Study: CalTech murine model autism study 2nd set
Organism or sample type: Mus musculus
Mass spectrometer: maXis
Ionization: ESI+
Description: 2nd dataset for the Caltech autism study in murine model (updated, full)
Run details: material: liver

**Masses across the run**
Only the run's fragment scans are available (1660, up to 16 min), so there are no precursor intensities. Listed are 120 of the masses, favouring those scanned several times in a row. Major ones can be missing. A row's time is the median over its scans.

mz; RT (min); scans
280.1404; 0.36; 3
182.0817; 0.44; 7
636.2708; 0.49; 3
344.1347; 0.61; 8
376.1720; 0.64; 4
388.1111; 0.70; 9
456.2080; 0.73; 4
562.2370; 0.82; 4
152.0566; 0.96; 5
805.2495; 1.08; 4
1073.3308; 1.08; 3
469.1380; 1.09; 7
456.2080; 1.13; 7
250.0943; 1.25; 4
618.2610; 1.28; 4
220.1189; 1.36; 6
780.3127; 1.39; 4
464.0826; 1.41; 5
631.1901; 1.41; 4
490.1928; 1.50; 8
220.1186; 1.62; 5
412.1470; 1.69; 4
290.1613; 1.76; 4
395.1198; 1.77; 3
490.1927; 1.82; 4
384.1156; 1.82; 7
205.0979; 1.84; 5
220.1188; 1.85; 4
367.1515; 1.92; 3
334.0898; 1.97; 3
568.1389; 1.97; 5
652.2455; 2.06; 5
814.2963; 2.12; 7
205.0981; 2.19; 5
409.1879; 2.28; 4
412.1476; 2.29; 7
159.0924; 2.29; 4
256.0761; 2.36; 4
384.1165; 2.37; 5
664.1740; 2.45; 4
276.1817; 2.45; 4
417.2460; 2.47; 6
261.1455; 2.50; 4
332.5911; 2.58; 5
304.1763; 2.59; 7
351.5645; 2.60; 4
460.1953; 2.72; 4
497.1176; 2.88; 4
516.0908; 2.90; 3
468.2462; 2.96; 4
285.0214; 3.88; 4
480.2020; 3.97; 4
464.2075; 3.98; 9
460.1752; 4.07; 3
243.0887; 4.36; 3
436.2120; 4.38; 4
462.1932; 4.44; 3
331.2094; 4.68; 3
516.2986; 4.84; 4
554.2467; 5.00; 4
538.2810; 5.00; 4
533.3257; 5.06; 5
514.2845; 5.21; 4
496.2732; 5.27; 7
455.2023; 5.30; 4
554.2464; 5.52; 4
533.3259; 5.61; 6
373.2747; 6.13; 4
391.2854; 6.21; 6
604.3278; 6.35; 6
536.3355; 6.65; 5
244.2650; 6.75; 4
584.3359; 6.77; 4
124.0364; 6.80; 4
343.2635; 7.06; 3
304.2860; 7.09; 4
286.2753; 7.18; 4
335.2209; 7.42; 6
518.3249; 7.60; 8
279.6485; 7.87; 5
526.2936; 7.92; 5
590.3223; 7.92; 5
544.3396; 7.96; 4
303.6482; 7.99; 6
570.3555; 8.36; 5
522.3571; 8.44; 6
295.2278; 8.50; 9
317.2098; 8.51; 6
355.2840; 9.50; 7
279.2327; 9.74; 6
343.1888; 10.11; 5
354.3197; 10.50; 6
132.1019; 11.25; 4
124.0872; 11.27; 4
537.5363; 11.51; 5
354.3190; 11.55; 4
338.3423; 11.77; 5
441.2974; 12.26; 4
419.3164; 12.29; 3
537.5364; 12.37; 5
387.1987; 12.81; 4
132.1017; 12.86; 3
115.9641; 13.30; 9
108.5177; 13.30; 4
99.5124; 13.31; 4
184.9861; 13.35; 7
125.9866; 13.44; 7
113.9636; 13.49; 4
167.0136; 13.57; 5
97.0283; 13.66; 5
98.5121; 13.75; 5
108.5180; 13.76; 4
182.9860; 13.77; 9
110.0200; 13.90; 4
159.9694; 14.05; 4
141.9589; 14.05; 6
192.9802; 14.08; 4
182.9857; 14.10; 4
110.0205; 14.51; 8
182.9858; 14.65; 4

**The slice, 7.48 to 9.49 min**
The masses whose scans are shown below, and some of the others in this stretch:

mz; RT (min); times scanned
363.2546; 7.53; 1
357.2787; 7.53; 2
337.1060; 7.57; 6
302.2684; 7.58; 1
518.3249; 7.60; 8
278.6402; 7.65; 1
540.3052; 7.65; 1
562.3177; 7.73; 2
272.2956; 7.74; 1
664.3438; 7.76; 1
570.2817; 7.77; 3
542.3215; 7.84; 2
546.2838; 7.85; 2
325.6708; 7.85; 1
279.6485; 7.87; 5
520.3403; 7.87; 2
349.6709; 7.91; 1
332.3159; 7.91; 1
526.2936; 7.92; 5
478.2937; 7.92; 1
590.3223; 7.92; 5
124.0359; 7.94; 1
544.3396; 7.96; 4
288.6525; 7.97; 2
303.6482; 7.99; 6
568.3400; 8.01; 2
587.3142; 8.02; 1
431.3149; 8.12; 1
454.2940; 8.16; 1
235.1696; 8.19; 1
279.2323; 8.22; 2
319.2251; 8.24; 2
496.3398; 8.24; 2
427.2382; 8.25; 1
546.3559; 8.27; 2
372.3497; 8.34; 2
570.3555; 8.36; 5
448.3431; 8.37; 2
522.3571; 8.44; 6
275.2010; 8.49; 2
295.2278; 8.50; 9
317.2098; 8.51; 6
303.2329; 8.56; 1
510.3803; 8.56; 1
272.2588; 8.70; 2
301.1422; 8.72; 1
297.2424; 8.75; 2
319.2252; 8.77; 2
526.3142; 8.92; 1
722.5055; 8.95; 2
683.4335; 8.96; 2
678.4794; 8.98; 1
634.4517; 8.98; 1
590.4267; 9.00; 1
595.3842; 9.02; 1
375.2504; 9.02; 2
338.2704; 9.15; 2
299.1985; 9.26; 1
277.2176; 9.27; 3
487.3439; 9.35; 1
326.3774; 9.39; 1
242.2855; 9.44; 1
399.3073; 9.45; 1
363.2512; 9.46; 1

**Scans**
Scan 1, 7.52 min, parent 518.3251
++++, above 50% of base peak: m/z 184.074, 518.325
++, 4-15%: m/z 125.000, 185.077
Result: Ion C26H49NO7P+, likely [M+H]+ of C26H48NO7P; structure open. Class: Glycerophospholipids.
Annotated peaks:
  518.325: C26H49NO7P+ (precursor)
  184.074: C5H15NO4P+
  125.000: C2H6O4P+

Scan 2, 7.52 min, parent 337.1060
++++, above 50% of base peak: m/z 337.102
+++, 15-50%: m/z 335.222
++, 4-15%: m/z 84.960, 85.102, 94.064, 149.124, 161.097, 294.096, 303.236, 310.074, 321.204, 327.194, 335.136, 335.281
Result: Low-mass fragments fit 85.102 C6H13+.

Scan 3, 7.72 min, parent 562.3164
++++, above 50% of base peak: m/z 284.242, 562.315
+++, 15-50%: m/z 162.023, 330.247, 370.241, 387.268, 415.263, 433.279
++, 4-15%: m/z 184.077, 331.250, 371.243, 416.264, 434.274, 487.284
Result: Neutral losses: C2H5NO2 to 487.284.

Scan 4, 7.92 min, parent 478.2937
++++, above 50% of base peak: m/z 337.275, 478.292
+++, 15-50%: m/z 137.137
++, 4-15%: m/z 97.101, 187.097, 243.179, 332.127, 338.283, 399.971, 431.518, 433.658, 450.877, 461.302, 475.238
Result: Fragments are those of a lysophosphatidylethanolamine. Mass fits LPE 18:2, C23H44NO7P, as [M+H]+.
Annotated peaks:
  478.292: C23H45NO7P+ (precursor)
  338.283: C17H41NO3P+
  337.275: C21H37O3+
  187.097: C9H15O4+
  97.101: C7H13+

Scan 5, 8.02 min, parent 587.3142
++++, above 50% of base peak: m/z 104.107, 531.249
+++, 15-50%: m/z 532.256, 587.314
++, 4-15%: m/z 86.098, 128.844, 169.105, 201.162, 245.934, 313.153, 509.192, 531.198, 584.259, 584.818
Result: Low-mass fragments fit 104.107 C5H14NO+, 86.098 C5H12N+.

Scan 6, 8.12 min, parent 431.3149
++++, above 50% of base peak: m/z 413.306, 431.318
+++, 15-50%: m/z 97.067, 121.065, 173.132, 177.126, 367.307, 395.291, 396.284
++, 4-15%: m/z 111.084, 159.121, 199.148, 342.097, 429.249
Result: Composition C27H43O4+; not identified further.

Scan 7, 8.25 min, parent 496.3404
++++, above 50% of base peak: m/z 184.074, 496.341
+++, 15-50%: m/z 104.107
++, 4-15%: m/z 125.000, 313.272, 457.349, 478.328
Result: LPC 16:0, C24H50NO7P, [M+H]+; lysophosphatidylcholine by its class-specific fragments.
Annotated peaks:
  496.341: C24H51NO7P+ (precursor)
  478.328: C24H49NO6P+ (H2O lost)
  184.074: C5H15NO4P+
  125.000: C2H6O4P+
  104.107: C5H14NO+

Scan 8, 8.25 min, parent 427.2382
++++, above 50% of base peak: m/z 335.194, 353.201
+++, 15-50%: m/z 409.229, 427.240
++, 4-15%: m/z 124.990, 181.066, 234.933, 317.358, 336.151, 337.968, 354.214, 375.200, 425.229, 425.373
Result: Neutral losses: H2O to 409.229. Tentative formulas, best first: C20H35N4O4S+ 0.14.

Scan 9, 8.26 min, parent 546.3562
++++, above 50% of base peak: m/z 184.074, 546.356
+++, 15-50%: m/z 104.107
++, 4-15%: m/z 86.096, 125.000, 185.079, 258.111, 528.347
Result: LPC 20:3, C28H52NO7P, [M+H]+; lysophosphatidylcholine by its class-specific fragments.
Annotated peaks:
  546.356: C28H53NO7P+ (precursor)
  528.347: C28H51NO6P+ (H2O lost)
  258.111: C8H21NO6P+
  184.074: C5H15NO4P+
  125.000: C2H6O4P+
  104.107: C5H14NO+
  86.096: C5H12N+

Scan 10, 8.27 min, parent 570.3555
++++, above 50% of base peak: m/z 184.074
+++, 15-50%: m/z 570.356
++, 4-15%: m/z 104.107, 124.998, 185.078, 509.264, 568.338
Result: LPC 22:5, C30H52NO7P, [M+H]+; lysophosphatidylcholine by its class-specific fragments.
Annotated peaks:
  570.356: C30H53NO7P+ (precursor)
  184.074: C5H15NO4P+
  104.107: C5H14NO+

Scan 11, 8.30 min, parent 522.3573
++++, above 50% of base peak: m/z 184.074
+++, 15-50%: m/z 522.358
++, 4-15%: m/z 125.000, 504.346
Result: Composition C26H53NO7P+; not identified further. Class: Glycerophospholipids.
Annotated peaks:
  522.358: C26H53NO7P+ (precursor)
  504.346: C26H51NO6P+ (H2O lost)
  184.074: C5H15NO4P+
  125.000: C2H6O4P+

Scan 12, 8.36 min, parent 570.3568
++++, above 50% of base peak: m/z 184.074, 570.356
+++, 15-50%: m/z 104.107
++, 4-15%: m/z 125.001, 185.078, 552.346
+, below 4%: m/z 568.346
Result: Level 3: LPC 22:5 | C30H52NO7P | [M+H]+. Double-bond position and branching are not determined.
Annotated peaks:
  570.356: C30H53NO7P+ (precursor)
  552.346: C30H51NO6P+ (H2O lost)
  184.074: C5H15NO4P+
  125.001: C2H6O4P+
  104.107: C5H14NO+

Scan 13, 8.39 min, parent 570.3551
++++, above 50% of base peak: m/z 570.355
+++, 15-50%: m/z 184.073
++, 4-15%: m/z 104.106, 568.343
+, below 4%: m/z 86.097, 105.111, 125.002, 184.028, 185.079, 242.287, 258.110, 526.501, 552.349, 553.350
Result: LPC 22:5, C30H52NO7P, [M+H]+; lysophosphatidylcholine by its class-specific fragments. The chain is known only by its carbons and double bonds.
Annotated peaks:
  570.355: C30H53NO7P+ (precursor)
  552.349: C30H51NO6P+ (H2O lost)
  258.110: C8H21NO6P+
  184.073: C5H15NO4P+
  104.106: C5H14NO+
  86.097: C5H12N+

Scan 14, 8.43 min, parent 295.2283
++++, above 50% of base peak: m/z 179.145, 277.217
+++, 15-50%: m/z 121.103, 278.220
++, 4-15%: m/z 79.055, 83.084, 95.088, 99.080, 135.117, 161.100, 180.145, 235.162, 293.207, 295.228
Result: Ion C18H31O3+, likely [M+H]+ of C18H30O3; structure open.
Annotated peaks:
  295.228: C18H31O3+ (precursor)
  277.217: C18H29O2+ (H2O lost)
  179.145: C12H19O+
  135.117: C10H15+
  99.080: C6H11O+
  79.055: C6H7+

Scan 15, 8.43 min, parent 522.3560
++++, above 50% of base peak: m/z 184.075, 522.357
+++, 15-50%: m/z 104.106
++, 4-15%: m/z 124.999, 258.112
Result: Level 3: LPC 18:1 | C26H52NO7P | [M+H]+.
Annotated peaks:
  522.357: C26H53NO7P+ (precursor)
  184.075: C5H15NO4P+
  124.999: C2H6O4P+
  104.106: C5H14NO+

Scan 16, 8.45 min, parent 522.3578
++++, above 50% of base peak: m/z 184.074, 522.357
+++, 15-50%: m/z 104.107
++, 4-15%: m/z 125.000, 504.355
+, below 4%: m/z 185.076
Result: lysophosphatidylcholine; LPC 18:1; C26H52NO7P; [M+H]+. Double-bond position and branching are not determined.
Annotated peaks:
  522.357: C26H53NO7P+ (precursor)
  184.074: C5H15NO4P+
  125.000: C2H6O4P+
  104.107: C5H14NO+

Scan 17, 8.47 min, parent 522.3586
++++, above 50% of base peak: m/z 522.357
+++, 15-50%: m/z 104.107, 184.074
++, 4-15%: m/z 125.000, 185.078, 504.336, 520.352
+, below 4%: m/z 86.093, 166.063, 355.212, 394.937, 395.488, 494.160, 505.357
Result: [M+H]+ of LPC 18:1, C26H52NO7P (rule-based lipid annotation). The chain is known only by its carbons and double bonds.
Annotated peaks:
  522.357: C26H53NO7P+ (precursor)
  184.074: C5H15NO4P+
  166.063: C5H13NO3P+
  125.000: C2H6O4P+
  104.107: C5H14NO+

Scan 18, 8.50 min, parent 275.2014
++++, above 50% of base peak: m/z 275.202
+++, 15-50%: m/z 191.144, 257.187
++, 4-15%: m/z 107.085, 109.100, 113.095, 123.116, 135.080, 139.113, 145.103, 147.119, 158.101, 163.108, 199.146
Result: Composition C18H27O2+; not identified further.
Candidates for C18H26O2 [M+H]+, with the chance of each:
  CC(=O)C=CC=C(C)C=CC1C(C)=CC(O)CC1(C)C, p=0.21
  Tanzawaic acid B, CC1CC(C)C2C(C=CC(C)C2C=CC=CC(=O)O)C1, p=0.06
  CC(=O)C=CC=C(C)C=CC1=C(C)C(O)CCC1(C)C, p=0.05
  something else, p=0.68
Annotated peaks:
  275.202: C18H27O2+ (precursor)
  191.144: C13H19O+ (C5H8O lost)
  145.103: C11H13+
  139.113: C9H15O+
  135.080: C9H11O+
  123.116: C9H15+
  113.095: C7H13O+
  107.085: C8H11+

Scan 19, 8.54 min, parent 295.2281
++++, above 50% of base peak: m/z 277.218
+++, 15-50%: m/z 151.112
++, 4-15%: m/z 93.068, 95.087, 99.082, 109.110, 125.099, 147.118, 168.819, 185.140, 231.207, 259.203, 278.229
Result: Composition C18H31O3+; not identified further. Class: Fatty Acyls.
Annotated peaks:
  277.218: C18H29O2+ (H2O lost)
  151.112: C10H15O+
  147.118: C11H15+
  95.087: C7H11+

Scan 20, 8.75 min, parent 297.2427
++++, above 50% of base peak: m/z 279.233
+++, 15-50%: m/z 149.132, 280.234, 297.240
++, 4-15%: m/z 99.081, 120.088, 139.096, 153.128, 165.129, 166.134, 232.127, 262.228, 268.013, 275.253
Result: Ion C18H33O3+, likely [M+H]+ of C18H32O3; structure open.
Annotated peaks:
  297.240: C18H33O3+ (precursor)
  279.233: C18H31O2+ (H2O lost)
  165.129: C11H17O+
  153.128: C10H17O+
  149.132: C11H17+
  99.081: C6H11O+

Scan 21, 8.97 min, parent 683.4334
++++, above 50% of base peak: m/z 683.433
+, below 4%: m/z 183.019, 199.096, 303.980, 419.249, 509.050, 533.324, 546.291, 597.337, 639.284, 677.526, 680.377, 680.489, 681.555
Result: Best ion formula, uncertain: C35H64NaO11+. This ion alone may not settle the call.

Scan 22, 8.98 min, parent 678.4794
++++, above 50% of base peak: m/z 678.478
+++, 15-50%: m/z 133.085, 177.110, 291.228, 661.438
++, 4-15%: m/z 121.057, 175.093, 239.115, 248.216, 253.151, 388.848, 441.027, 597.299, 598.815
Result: Best ion formula, uncertain: C35H68NO11+. A better scan would help confirm this.

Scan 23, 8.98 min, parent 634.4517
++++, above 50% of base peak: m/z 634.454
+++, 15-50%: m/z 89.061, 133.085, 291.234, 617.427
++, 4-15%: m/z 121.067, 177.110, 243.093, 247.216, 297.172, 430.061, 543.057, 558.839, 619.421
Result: Best ion formula, uncertain: C33H64NO10+.

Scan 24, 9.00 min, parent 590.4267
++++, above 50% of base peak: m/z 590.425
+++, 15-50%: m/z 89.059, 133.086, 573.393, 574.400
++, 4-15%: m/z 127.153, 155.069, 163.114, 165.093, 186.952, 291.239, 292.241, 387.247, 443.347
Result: Best ion formula, uncertain: C31H60NO9+.

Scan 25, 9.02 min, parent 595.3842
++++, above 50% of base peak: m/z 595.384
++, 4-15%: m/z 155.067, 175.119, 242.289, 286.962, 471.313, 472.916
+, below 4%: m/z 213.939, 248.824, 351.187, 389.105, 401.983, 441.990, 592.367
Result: Best ion formula, uncertain: C31H56NaO9+. This ion alone may not settle the call.

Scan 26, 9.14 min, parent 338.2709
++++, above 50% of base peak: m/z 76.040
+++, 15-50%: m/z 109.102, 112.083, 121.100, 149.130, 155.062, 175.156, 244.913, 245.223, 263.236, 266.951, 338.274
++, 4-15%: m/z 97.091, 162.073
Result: Ion C20H36NO3+, likely [M+H]+ of C20H35NO3; structure open.

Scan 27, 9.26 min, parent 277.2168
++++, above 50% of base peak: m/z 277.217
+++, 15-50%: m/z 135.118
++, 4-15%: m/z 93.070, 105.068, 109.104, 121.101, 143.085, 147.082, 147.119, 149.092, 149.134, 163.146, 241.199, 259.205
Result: Composition C18H29O2+; not identified further.
Annotated peaks:
  277.217: C18H29O2+ (precursor)
  259.205: C18H27O+ (H2O lost)
  149.134: C11H17+
  147.119: C11H15+
  147.082: C10H11O+
  135.118: C10H15+
  121.101: C9H13+
  93.070: C7H9+

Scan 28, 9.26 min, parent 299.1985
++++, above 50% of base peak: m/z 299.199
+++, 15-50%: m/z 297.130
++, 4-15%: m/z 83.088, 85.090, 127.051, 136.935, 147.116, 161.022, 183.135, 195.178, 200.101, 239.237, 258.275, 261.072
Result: Composition C18H28NaO2+; not identified further. This ion alone may not settle the call.

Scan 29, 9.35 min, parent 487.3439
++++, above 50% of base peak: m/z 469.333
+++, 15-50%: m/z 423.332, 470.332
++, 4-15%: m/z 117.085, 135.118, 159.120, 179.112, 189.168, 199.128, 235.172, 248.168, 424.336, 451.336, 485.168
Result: Composition C30H47O5+; not identified further. Some main peaks are unassigned, so the spectrum may be mixed.

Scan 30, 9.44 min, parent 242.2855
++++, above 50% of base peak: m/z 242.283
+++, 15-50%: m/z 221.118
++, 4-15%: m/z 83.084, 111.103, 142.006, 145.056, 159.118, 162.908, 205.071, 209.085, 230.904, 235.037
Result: Best ion formula, uncertain: C16H36N+. A better scan would help confirm this.

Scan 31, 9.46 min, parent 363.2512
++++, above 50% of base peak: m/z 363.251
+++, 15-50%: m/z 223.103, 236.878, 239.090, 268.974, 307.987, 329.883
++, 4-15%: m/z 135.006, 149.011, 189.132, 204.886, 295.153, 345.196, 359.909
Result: Best ion formula, uncertain: C20H36NaO4+. This ion alone may not settle the call. Some main peaks are unassigned, so the spectrum may be mixed.

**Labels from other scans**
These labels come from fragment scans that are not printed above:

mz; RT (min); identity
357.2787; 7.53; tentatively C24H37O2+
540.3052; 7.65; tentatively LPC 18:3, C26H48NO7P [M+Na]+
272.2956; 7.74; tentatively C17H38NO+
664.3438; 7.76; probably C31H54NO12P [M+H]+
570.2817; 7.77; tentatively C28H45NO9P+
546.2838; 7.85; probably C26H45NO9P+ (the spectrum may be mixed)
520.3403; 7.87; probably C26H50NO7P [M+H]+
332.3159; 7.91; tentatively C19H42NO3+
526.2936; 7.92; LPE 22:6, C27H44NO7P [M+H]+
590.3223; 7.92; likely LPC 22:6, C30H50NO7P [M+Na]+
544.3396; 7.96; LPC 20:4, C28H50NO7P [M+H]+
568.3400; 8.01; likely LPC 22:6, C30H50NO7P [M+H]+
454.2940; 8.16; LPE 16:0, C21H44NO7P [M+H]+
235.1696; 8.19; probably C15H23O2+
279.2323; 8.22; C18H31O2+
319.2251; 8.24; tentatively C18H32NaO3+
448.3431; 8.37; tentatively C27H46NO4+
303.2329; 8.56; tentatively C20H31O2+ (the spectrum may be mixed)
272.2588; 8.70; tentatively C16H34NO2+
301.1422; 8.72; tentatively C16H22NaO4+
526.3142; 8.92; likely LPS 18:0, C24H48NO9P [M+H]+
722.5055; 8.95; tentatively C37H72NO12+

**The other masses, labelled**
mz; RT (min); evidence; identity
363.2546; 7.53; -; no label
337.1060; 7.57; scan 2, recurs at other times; no label (perhaps background, or a peak's tail)
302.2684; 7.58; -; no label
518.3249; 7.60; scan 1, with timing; probably [M+H]+ of the molecule that gives 540.3052 (tentatively LPC 18:3)
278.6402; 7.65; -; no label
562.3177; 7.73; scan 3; no label
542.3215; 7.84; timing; probably [M+Na]+ of the molecule that gives 520.3403 (C26H50NO7P)
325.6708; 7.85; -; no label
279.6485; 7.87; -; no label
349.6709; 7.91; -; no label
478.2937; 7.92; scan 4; LPE 18:2, C23H44NO7P [M+H]+
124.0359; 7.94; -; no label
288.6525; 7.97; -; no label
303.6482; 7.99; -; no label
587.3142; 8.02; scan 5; no label
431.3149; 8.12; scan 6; probably C27H43O4+
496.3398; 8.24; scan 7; LPC 16:0, C24H50NO7P [M+H]+
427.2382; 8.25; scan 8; no label
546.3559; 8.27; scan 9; LPC 20:3, C28H52NO7P [M+H]+
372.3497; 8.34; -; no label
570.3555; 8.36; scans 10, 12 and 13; LPC 22:5, C30H52NO7P [M+H]+
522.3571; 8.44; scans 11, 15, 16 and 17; LPC 18:1, C26H52NO7P [M+H]+
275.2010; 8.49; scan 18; C18H27O2+
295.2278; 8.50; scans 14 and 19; probably C18H30O3 [M+H]+
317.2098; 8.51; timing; probably [M+Na]+ of the molecule that gives 295.2278 (C18H30O3)
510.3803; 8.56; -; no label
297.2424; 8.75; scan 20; probably C18H32O3 [M+H]+
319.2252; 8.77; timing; probably [M+Na]+ of the molecule that gives 297.2424 (C18H32O3)
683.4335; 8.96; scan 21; tentatively C35H64NaO11+
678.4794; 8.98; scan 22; tentatively C35H68NO11+
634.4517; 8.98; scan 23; tentatively C33H64NO10+
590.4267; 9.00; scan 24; tentatively C31H60NO9+
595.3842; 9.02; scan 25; tentatively C31H56NaO9+
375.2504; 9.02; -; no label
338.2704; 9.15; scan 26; probably C20H35NO3 [M+H]+
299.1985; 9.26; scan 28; probably C18H28NaO2+
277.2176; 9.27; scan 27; C18H29O2+
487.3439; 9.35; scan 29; probably C30H47O5+ (the spectrum may be mixed)
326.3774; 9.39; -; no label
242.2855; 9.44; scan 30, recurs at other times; tentatively C16H36N+ (perhaps background, or a peak's tail)
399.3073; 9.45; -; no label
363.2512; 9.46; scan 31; tentatively C20H36NaO4+ (the spectrum may be mixed)

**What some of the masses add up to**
- At 7.65 min, 2 masses probably come from one molecule, tentatively LPC 18:3 (C26H48NO7P): 540.3052 [M+Na]+ and 518.3249 [M+H]+.
- At 7.87 min, 2 masses probably come from one molecule, C26H50NO7P: 520.3403 [M+H]+ and 542.3215 [M+Na]+.
- At 8.50 min, 2 masses probably come from one molecule, C18H30O3: 295.2278 [M+H]+ and 317.2098 [M+Na]+.
- At 8.75 min, 2 masses probably come from one molecule, C18H32O3: 297.2424 [M+H]+ and 319.2252 [M+Na]+.